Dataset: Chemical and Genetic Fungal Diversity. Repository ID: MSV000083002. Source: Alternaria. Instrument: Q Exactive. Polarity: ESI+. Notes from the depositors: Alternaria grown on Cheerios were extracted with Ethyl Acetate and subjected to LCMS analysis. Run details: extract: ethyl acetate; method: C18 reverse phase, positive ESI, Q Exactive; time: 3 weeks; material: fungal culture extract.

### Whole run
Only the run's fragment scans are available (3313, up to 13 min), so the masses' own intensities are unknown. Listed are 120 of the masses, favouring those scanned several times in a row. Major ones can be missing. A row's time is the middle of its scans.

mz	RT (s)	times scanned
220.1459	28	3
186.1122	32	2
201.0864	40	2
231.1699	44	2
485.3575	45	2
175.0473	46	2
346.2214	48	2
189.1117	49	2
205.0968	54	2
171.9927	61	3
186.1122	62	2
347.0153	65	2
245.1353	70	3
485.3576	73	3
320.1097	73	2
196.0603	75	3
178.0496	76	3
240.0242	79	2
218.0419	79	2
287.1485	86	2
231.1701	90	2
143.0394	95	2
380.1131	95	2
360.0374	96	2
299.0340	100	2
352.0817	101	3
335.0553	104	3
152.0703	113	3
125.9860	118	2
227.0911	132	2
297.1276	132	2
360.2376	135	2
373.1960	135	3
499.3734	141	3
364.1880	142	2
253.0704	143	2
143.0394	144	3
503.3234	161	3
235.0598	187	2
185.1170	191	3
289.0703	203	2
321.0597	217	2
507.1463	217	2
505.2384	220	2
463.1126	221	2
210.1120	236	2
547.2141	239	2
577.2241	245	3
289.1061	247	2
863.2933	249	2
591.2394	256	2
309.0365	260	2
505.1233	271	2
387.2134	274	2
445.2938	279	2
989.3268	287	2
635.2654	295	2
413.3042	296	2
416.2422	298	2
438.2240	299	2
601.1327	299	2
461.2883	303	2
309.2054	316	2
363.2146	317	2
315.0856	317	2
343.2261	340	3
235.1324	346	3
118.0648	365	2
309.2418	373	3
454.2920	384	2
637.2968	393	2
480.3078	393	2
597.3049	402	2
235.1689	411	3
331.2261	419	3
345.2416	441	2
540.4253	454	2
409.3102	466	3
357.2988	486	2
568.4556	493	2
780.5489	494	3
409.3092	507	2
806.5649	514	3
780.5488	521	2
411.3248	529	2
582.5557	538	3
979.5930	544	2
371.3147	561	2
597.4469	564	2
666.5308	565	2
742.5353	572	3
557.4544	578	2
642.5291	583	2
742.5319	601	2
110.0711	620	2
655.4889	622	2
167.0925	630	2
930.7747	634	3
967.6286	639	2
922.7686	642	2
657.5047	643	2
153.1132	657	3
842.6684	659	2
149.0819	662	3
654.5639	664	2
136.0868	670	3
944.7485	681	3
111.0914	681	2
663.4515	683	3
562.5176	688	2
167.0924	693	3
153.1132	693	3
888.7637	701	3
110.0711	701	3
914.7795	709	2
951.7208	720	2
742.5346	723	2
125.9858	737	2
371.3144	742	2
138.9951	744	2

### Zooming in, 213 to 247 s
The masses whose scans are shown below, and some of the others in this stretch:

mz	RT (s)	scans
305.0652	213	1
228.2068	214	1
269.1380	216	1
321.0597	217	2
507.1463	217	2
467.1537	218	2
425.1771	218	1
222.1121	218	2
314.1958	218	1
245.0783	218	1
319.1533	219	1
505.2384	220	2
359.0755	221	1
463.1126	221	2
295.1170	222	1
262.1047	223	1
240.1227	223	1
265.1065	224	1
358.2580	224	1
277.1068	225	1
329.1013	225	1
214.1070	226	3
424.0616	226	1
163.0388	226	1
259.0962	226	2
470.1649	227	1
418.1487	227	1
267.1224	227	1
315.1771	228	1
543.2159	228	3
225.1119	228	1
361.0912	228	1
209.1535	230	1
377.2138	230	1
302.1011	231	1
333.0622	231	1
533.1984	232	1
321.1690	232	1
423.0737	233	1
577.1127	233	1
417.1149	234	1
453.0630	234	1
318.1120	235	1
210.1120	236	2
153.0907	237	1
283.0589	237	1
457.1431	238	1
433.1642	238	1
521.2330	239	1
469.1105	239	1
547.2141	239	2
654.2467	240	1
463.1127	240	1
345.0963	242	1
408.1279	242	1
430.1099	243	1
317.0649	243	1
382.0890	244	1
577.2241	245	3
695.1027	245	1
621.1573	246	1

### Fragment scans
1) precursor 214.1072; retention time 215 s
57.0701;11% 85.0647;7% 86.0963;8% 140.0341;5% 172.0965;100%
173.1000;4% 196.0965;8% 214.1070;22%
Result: Likely formula C10H15NO4 ([M+H]+, ion C10H16NO4+). Estimated probability 0.70.
Assigned peaks: 214.1070 precursor; 196.0965 C10H14NO3+ (loss of H2O); 172.0965 C8H14NO3+ (loss of C2H2O); 140.0341 C6H6NO3+ (loss of C4H10O); 86.0963 C5H12N+ (loss of C5H4O4); 85.0647 C5H9O+ (loss of C5H7NO3); 57.0701 C4H9+ (loss of C6H7NO4)

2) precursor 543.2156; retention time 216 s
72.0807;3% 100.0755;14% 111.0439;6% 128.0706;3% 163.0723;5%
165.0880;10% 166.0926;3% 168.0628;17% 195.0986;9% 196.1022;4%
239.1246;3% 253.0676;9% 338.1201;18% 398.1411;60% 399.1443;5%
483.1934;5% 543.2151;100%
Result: Fragments with one fitting formula: 111.0439 C6H7O2+, 100.0755 C5H10NO+, 72.0807 C4H10N+. No confident formula. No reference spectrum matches.

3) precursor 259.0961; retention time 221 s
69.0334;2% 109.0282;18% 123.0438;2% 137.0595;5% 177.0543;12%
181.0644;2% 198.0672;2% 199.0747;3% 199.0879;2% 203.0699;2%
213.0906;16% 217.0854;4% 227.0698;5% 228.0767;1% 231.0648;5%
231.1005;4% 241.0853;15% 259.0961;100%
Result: Ion formula C15H15O4+; adduct and structure open. Estimated probability 1.00.
Assigned peaks: 259.0961 precursor; 241.0853 C15H13O3+ (loss of H2O); 231.1005 C14H15O3+ (loss of CO); 231.0648 C13H11O4+ (loss of C2H4); 227.0698 C14H11O3+ (loss of CH4O); 217.0854 C13H13O3+ (loss of C2H2O); 213.0906 C14H13O2+ (loss of CH2O2); 203.0699 C12H11O3+ (loss of C3H4O); 199.0747 C13H11O2+ (loss of C2H4O2); 198.0672 C13H10O2+•; 181.0644 C13H9O+ (loss of C2H6O3); 177.0543 C10H9O3+ (loss of C5H6O); 137.0595 C8H9O2+ (loss of C7H6O2); 123.0438 C7H7O2+ (loss of C8H8O2); 109.0282 C6H5O2+ (loss of C9H10O2); 69.0334 C4H5O+ (loss of C11H10O3)

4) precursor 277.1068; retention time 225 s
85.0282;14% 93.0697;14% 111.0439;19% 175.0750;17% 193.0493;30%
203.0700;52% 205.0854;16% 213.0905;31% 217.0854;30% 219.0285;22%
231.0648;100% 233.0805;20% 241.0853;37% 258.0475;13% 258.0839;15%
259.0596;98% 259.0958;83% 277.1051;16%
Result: Ion formula C15H17O5+; adduct and structure open. Estimated probability 0.99.
Assigned peaks: 277.1051 precursor; 259.0958 C15H15O4+ (loss of H2O); 241.0853 C15H13O3+ (loss of 2 H2O); 233.0805 C13H13O4+ (loss of C2H4O); 231.0648 C13H11O4+ (loss of C2H6O); 219.0285 C11H7O5+ (loss of C4H10); 217.0854 C13H13O3+ (loss of C2H4O2); 213.0905 C14H13O2+ (loss of CH2O2 + H2O); 205.0854 C12H13O3+ (loss of C3H4O2); 203.0700 C12H11O3+ (loss of C3H6O2); 193.0493 C10H9O4+ (loss of C5H8O); 175.0750 C11H11O2+ (loss of C4H6O3); 111.0439 C6H7O2+ (loss of C9H10O3); 93.0697 C7H9+ (loss of C8H8O5); 85.0282 C4H5O2+ (loss of C11H12O3)

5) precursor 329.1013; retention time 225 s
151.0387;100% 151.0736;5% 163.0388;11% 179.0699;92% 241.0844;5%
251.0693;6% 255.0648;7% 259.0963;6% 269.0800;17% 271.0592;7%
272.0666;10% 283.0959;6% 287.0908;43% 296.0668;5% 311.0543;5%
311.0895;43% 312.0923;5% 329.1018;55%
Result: Likely formula C18H16O6 ([M+H]+, ion C18H17O6+). Estimated probability 0.72.
Assigned peaks: 329.1018 precursor; 287.0908 C16H15O5+ (loss of C2H2O); 283.0959 C17H15O4+ (loss of CH2O2); 272.0666 C15H12O5+•; 271.0592 C15H11O5+ (loss of C3H6O); 269.0800 C16H13O4+ (loss of C2H4O2); 259.0963 C15H15O4+ (loss of C3H2O2); 255.0648 C15H11O4+ (loss of C3H6O2); 251.0693 C16H11O3+ (loss of C2H6O3); 179.0699 C10H11O3+ (loss of C8H6O3); 163.0388 C9H7O3+ (loss of C9H10O3); 151.0387 C8H7O3+ (loss of C10H10O3)

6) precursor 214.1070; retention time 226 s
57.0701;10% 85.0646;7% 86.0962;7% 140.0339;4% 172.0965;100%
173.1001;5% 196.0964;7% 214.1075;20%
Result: Ion formula C10H16NO4+; adduct and structure open. Estimated probability 1.00.
Assigned peaks: 214.1075 precursor; 196.0964 C10H14NO3+ (loss of H2O); 172.0965 C8H14NO3+ (loss of C2H2O); 140.0339 C6H6NO3+ (loss of C4H10O); 86.0962 C5H12N+ (loss of C5H4O4); 85.0646 C5H9O+ (loss of C5H7NO3); 57.0701 C4H9+ (loss of C6H7NO4)

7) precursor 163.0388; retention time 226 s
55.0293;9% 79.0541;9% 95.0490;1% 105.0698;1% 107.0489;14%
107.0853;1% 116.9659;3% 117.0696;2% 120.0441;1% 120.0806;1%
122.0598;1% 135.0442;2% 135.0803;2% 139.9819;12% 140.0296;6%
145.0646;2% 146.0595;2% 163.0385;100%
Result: Losses from the precursor: CO to 135.0442. Fragments with one fitting formula: 107.0489 C7H7O+, 55.0293 C2H3N2+. No confident formula. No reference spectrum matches.

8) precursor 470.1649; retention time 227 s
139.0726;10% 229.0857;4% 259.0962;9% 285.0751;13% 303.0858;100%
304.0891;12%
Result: Best ion formula, uncertain: C21H28NO11+. Estimated probability 0.81.
Assigned peaks: 303.0858 C16H15O6+ (loss of C5H13NO5); 259.0962 C15H15O4+; 229.0857 C14H13O3+

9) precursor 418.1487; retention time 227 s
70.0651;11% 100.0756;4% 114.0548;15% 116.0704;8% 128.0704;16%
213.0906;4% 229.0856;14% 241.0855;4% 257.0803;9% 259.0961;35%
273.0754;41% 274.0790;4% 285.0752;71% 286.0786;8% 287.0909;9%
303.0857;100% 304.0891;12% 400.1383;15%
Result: Likely formula C21H23NO8 ([M+H]+, ion C21H24NO8+). Estimated probability 0.98.
Assigned peaks: 400.1383 C21H22NO7+ (loss of H2O); 303.0857 C16H15O6+ (loss of C5H9NO2); 287.0909 C16H15O5+ (loss of C5H9NO3); 285.0752 C16H13O5+ (loss of C5H11NO3); 273.0754 C15H13O5+ (loss of C6H11NO3); 259.0961 C15H15O4+ (loss of C6H9NO4); 257.0803 C15H13O4+ (loss of C6H11NO4); 241.0855 C15H13O3+ (loss of C6H11NO5); 229.0856 C14H13O3+ (loss of C7H11NO5); 213.0906 C14H13O2+; 128.0704 C6H10NO2+; 116.0704 C5H10NO2+; 114.0548 C5H8NO2+; 100.0756 C5H10NO+; 70.0651 C4H8N+

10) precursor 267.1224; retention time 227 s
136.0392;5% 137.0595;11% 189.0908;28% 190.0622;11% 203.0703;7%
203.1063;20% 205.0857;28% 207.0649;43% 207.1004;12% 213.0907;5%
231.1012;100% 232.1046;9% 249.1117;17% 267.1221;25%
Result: Likely formula C14H18O5 ([M+H]+, ion C14H19O5+). Estimated probability 0.99.
Assigned peaks: 267.1221 precursor; 249.1117 C14H17O4+ (loss of H2O); 231.1012 C14H15O3+ (loss of 2 H2O); 213.0907 C14H13O2+ (loss of 3 H2O); 207.1004 C12H15O3+ (loss of C2H4O2); 207.0649 C11H11O4+ (loss of C3H8O); 205.0857 C12H13O3+ (loss of C2H6O2); 203.1063 C13H15O2+ (loss of CH2O2 + H2O); 203.0703 C12H11O3+; 190.0622 C11H10O3+•; 189.0908 C12H13O2+ (loss of C2H6O3); 137.0595 C8H9O2+ (loss of C6H10O3)

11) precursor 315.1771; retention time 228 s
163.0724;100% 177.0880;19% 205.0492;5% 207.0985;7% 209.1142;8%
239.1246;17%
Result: Ion formula C12H23N6O4+; adduct and structure open. Another ion of the same compound would help confirm this. Estimated probability 0.91.
Assigned peaks: 239.1246 C9H15N6O2+ (loss of C3H8O2); 209.1142 C8H13N6O+ (loss of C4H10O3); 163.0724 C6H7N6+

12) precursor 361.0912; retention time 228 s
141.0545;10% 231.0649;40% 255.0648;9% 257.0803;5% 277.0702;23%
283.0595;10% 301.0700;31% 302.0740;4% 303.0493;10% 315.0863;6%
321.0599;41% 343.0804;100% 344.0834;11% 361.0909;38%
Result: Ion formula C18H17O8+; adduct and structure open. Estimated probability 1.00.
Assigned peaks: 361.0909 precursor; 343.0804 C18H15O7+ (loss of H2O); 321.0599 C15H13O8+ (loss of C3H4); 315.0863 C17H15O6+ (loss of CH2O2); 303.0493 C15H11O7+ (loss of C3H6O); 301.0700 C16H13O6+ (loss of C2H4O2); 283.0595 C16H11O5+ (loss of C2H6O3); 277.0702 C14H13O6+ (loss of C4H4O2); 257.0803 C15H13O4+ (loss of C3H4O4); 255.0648 C15H11O4+ (loss of C3H6O4); 231.0649 C13H11O4+ (loss of C5H6O4); 141.0545 C7H9O3+

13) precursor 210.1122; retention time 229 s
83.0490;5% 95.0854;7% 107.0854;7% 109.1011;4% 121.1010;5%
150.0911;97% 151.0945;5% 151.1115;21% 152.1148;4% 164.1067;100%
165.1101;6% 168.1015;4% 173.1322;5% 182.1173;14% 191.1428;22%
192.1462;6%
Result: Ion formula C11H16NO3+; adduct and structure open. Estimated probability 1.00.
Assigned peaks: 182.1173 C10H16NO2+ (loss of CO); 168.1015 C9H14NO2+ (loss of C2H2O); 164.1067 C10H14NO+ (loss of CH2O2); 151.1115 C10H15O+ (loss of CHNO2); 150.0911 C9H12NO+ (loss of C2H4O2); 109.1011 C8H13+ (loss of C3H3NO3); 107.0854 C8H11+ (loss of C3H5NO3); 95.0854 C7H11+ (loss of C4H5NO3); 83.0490 C5H7O+ (loss of C6H9NO2)

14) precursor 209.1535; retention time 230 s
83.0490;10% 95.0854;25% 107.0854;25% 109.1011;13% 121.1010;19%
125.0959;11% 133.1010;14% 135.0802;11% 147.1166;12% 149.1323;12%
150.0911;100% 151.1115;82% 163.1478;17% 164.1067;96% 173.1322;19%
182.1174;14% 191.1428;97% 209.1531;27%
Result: Likely formula C13H20O2 ([M+H]+, ion C13H21O2+). Estimated probability 0.76.
Assigned peaks: 209.1531 precursor; 191.1428 C13H19O+ (loss of H2O); 173.1322 C13H17+ (loss of 2 H2O); 163.1478 C12H19+ (loss of CH2O2); 151.1115 C10H15O+ (loss of C3H6O); 149.1323 C11H17+ (loss of C2H4O2); 147.1166 C11H15+ (loss of C2H6O2); 135.0802 C9H11O+ (loss of C4H10O); 133.1010 C10H13+ (loss of C3H8O2); 125.0959 C8H13O+ (loss of C5H8O); 109.1011 C8H13+ (loss of C5H8O2); 107.0854 C8H11+ (loss of C5H10O2); 95.0854 C7H11+ (loss of C6H10O2); 83.0490 C5H7O+ (loss of C8H14O)
Candidates for C13H20O2 [M+H]+, with the chance of each: CC(=O)C=CC12OC1(C)CCCC2(C)C 0.10; 3,3,5-trimethyl-4-[(E)-3-oxobut-1-enyl]cyclohexan-1-one, CC(=O)C=CC1C(C)CC(=O)CC1(C)C 0.06; other 0.84

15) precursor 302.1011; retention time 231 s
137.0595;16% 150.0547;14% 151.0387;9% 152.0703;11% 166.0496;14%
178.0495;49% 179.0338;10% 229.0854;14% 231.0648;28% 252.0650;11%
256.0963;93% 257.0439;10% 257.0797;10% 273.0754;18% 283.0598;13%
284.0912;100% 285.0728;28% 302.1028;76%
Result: Likely formula C16H15NO5 ([M+H]+, ion C16H16NO5+). Estimated probability 0.92.
Assigned peaks: 302.1028 precursor; 284.0912 C16H14NO4+ (loss of H2O); 273.0754 C15H13O5+ (loss of CH3N); 257.0797 C15H13O4+ (loss of CH3NO); 257.0439 C14H9O5+ (loss of C2H7N); 256.0963 C15H14NO3+ (loss of CH2O2); 252.0650 C15H10NO3+; 231.0648 C13H11O4+ (loss of C3H5NO); 229.0854 C14H13O3+ (loss of C2H3NO2); 179.0338 C9H7O4+ (loss of C7H9NO); 178.0495 C9H8NO3+ (loss of C7H8O2); 166.0496 C8H8NO3+ (loss of C8H8O2); 152.0703 C8H10NO2+ (loss of C8H6O3); 151.0387 C8H7O3+ (loss of C8H9NO2); 150.0547 C8H8NO2+ (loss of C8H8O3); 137.0595 C8H9O2+ (loss of C8H7NO3)

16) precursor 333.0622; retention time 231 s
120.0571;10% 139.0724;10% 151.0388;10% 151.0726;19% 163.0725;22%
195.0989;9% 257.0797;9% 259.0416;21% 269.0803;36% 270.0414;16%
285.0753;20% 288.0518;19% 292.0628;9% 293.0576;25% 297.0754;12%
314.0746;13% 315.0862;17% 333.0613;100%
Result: Likely metal adduct ion. Estimated probability 0.57.

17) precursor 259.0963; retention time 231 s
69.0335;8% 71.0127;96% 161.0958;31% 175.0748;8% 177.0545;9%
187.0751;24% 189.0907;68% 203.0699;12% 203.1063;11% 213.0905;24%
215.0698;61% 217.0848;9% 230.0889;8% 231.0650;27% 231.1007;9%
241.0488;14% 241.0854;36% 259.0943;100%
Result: Ion formula C15H15O4+; adduct and structure open. Estimated probability 0.99.
Assigned peaks: 259.0943 precursor; 241.0854 C15H13O3+ (loss of H2O); 231.1007 C14H15O3+ (loss of CO); 231.0650 C13H11O4+ (loss of C2H4); 217.0848 C13H13O3+ (loss of C2H2O); 215.0698 C13H11O3+ (loss of C2H4O); 213.0905 C14H13O2+ (loss of CH2O2); 203.1063 C13H15O2+ (loss of C2O2); 203.0699 C12H11O3+ (loss of C3H4O); 189.0907 C12H13O2+ (loss of C3H2O2); 187.0751 C12H11O2+ (loss of C3H4O2); 177.0545 C10H9O3+ (loss of C5H6O); 175.0748 C11H11O2+ (loss of C4H4O2); 161.0958 C11H13O+ (loss of C4H2O3); 71.0127 C3H3O2+ (loss of C12H12O2); 69.0335 C4H5O+ (loss of C11H10O3)

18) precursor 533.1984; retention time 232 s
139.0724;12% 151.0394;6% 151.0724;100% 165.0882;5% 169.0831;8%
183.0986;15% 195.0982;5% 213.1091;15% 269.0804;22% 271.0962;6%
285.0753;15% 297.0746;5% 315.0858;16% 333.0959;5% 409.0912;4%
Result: No confident formula. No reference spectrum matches.

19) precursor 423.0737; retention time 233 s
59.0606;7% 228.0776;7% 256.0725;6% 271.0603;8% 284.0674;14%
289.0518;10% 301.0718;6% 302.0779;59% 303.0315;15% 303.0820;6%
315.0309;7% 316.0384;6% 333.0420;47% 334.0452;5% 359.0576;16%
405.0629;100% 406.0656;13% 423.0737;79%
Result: Best ion formula, uncertain: C19H19O9S+. Estimated probability 0.78.
Assigned peaks: 423.0737 precursor; 405.0629 C19H17O8S+ (loss of H2O); 359.0576 C18H15O6S+ (loss of CH2O2 + H2O); 333.0420 C16H13O6S+ (loss of C3H6O3); 315.0309 C16H11O5S+ (loss of C3H8O4); 303.0315 C15H11O5S+ (loss of C4H8O4); 302.0779 C16H14O6+•; 289.0518 C15H13O4S+ (loss of C4H6O5); 284.0674 C16H12O5+•; 271.0603 C15H11O5+ (loss of C4H8O4S)

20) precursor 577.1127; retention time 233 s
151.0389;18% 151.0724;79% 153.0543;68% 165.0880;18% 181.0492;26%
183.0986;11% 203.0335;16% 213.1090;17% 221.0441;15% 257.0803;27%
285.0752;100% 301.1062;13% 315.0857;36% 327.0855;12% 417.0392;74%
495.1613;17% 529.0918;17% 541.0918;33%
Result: Losses from the precursor: 2 H2O to 541.0918. Fragments with one fitting formula: 153.0543 C8H9O3+. Tentative formulas, best first: C17H31NaO18P+, score 0.44; C28H26NaO10S+, score 0.33. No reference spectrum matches.

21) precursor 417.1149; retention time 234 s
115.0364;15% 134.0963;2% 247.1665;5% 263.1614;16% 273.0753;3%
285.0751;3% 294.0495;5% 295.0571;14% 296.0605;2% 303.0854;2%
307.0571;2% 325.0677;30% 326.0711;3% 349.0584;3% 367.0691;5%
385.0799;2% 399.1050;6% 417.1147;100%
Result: Likely formula C19H22O9 ([M+Na]+, ion C19H22NaO9+). Estimated probability 0.98.
Assigned peaks: 417.1147 precursor; 399.1050 C19H20NaO8+ (loss of H2O); 325.0677 C16H14NaO6+ (loss of C3H8O3); 303.0854 C16H15O6+ (loss of C3H7NaO3); 295.0571 C15H12NaO5+ (loss of C4H10O4); 285.0751 C16H13O5+; 273.0753 C15H13O5+ (loss of C4H9NaO4); 115.0364 C3H8NaO3+
Candidates for C19H22O9 [M+Na]+, with the chance of each: COc1cc(O)c(Oc2cc(C)cc(O)c2C(=O)OCC(O)CO)c(CO)c1 (in silico) 0.10; other 0.90

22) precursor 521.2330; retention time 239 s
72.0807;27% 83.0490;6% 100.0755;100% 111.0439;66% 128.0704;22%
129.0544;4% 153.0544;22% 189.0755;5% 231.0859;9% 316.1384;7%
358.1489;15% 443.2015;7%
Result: Likely formula C22H36N2O12 ([M+H]+, ion C22H37N2O12+). Estimated probability 0.81.
Assigned peaks: 443.2015 C20H31N2O9+ (loss of C2H6O3); 358.1489 C16H24NO8+ (loss of C6H13NO4); 316.1384 C14H22NO7+; 231.0859 C10H15O6+; 189.0755 C8H13O5+; 153.0544 C8H9O3+; 129.0544 C6H9O3+; 128.0704 C6H10NO2+; 111.0439 C6H7O2+; 100.0755 C5H10NO+; 83.0490 C5H7O+; 72.0807 C4H10N+

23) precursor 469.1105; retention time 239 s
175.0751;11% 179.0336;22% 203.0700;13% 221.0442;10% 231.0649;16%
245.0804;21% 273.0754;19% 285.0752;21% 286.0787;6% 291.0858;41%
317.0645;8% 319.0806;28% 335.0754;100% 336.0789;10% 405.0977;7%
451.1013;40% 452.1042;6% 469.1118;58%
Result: Losses from the precursor: H2O to 451.1013. Tentative formulas, best first: C24H21O10+, score 0.71; C16H25N2O12S+, score 0.11. Under C24H21O10+: peaks explained: 451.1013 C24H19O9+, 335.0754 C16H15O8+, 319.0806 C16H15O7+, 317.0645 C16H13O7+, 291.0858 C15H15O6+, 285.0752 C16H13O5+, 273.0754 C15H13O5+, 245.0804 C14H13O4+, 231.0649 C13H11O4+, 221.0442 C11H9O5+, 203.0700 C12H11O3+, 179.0336 C9H7O4+, 175.0751 C11H11O2+. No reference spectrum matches.

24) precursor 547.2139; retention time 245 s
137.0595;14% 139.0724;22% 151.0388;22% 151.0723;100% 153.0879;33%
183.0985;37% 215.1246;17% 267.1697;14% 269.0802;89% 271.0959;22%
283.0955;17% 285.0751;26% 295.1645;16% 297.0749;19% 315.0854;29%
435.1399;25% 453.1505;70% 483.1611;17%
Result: Best ion formula, uncertain: C28H35O11+. A better scan would help confirm this.

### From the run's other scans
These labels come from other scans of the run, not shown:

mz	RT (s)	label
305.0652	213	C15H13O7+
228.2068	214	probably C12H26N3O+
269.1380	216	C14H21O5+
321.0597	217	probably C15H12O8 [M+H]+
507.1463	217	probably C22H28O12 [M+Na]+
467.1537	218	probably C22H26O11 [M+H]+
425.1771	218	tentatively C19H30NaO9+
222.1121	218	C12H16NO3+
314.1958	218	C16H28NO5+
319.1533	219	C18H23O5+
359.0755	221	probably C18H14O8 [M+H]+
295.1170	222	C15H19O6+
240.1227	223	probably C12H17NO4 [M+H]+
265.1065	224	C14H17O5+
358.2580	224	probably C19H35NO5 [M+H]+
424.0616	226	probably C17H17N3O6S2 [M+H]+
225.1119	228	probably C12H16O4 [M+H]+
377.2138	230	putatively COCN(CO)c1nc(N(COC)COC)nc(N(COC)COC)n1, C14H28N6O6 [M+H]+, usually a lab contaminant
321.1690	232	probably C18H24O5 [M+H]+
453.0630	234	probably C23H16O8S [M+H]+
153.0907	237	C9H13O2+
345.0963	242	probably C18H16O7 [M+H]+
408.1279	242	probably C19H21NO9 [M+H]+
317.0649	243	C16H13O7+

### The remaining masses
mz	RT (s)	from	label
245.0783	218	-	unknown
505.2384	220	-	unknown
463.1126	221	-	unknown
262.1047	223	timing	probably [M+Na]+ of the molecule that gives 240.1227 (C12H17NO4)
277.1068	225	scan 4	C15H17O5+
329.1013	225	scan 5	probably C18H16O6 [M+H]+
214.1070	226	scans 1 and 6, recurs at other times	probably C10H15NO4 [M+H]+ (perhaps background, or a peak's tail)
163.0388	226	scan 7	unknown
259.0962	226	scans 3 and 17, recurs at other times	C15H15O4+ (perhaps background, or a peak's tail)
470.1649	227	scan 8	tentatively C21H28NO11+
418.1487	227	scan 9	probably C21H23NO8 [M+H]+
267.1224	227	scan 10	probably C14H18O5 [M+H]+
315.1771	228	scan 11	probably C12H23N6O4+
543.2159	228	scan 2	unknown
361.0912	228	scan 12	C18H17O8+
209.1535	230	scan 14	probably C13H20O2 [M+H]+
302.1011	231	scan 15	probably C16H15NO5 [M+H]+
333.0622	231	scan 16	probably a metal adduct ion
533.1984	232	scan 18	unknown
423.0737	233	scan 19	tentatively C19H19O9S+
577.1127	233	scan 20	unknown
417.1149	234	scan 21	probably C19H22O9 [M+Na]+
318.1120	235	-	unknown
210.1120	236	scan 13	C11H16NO3+
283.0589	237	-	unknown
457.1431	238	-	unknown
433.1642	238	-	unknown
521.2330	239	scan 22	probably C22H36N2O12 [M+H]+
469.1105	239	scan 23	unknown
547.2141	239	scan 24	tentatively C28H35O11+
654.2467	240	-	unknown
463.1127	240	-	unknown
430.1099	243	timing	probably [M+Na]+ of the molecule that gives 408.1279 (C19H21NO9)
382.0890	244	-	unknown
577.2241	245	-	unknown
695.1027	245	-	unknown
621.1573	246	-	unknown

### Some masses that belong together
- At 223 s, 2 masses probably come from one molecule, C12H17NO4: 240.1227 [M+H]+ and 262.1047 [M+Na]+.
- At 242 s, 2 masses probably come from one molecule, C19H21NO9: 408.1279 [M+H]+ and 430.1099 [M+Na]+.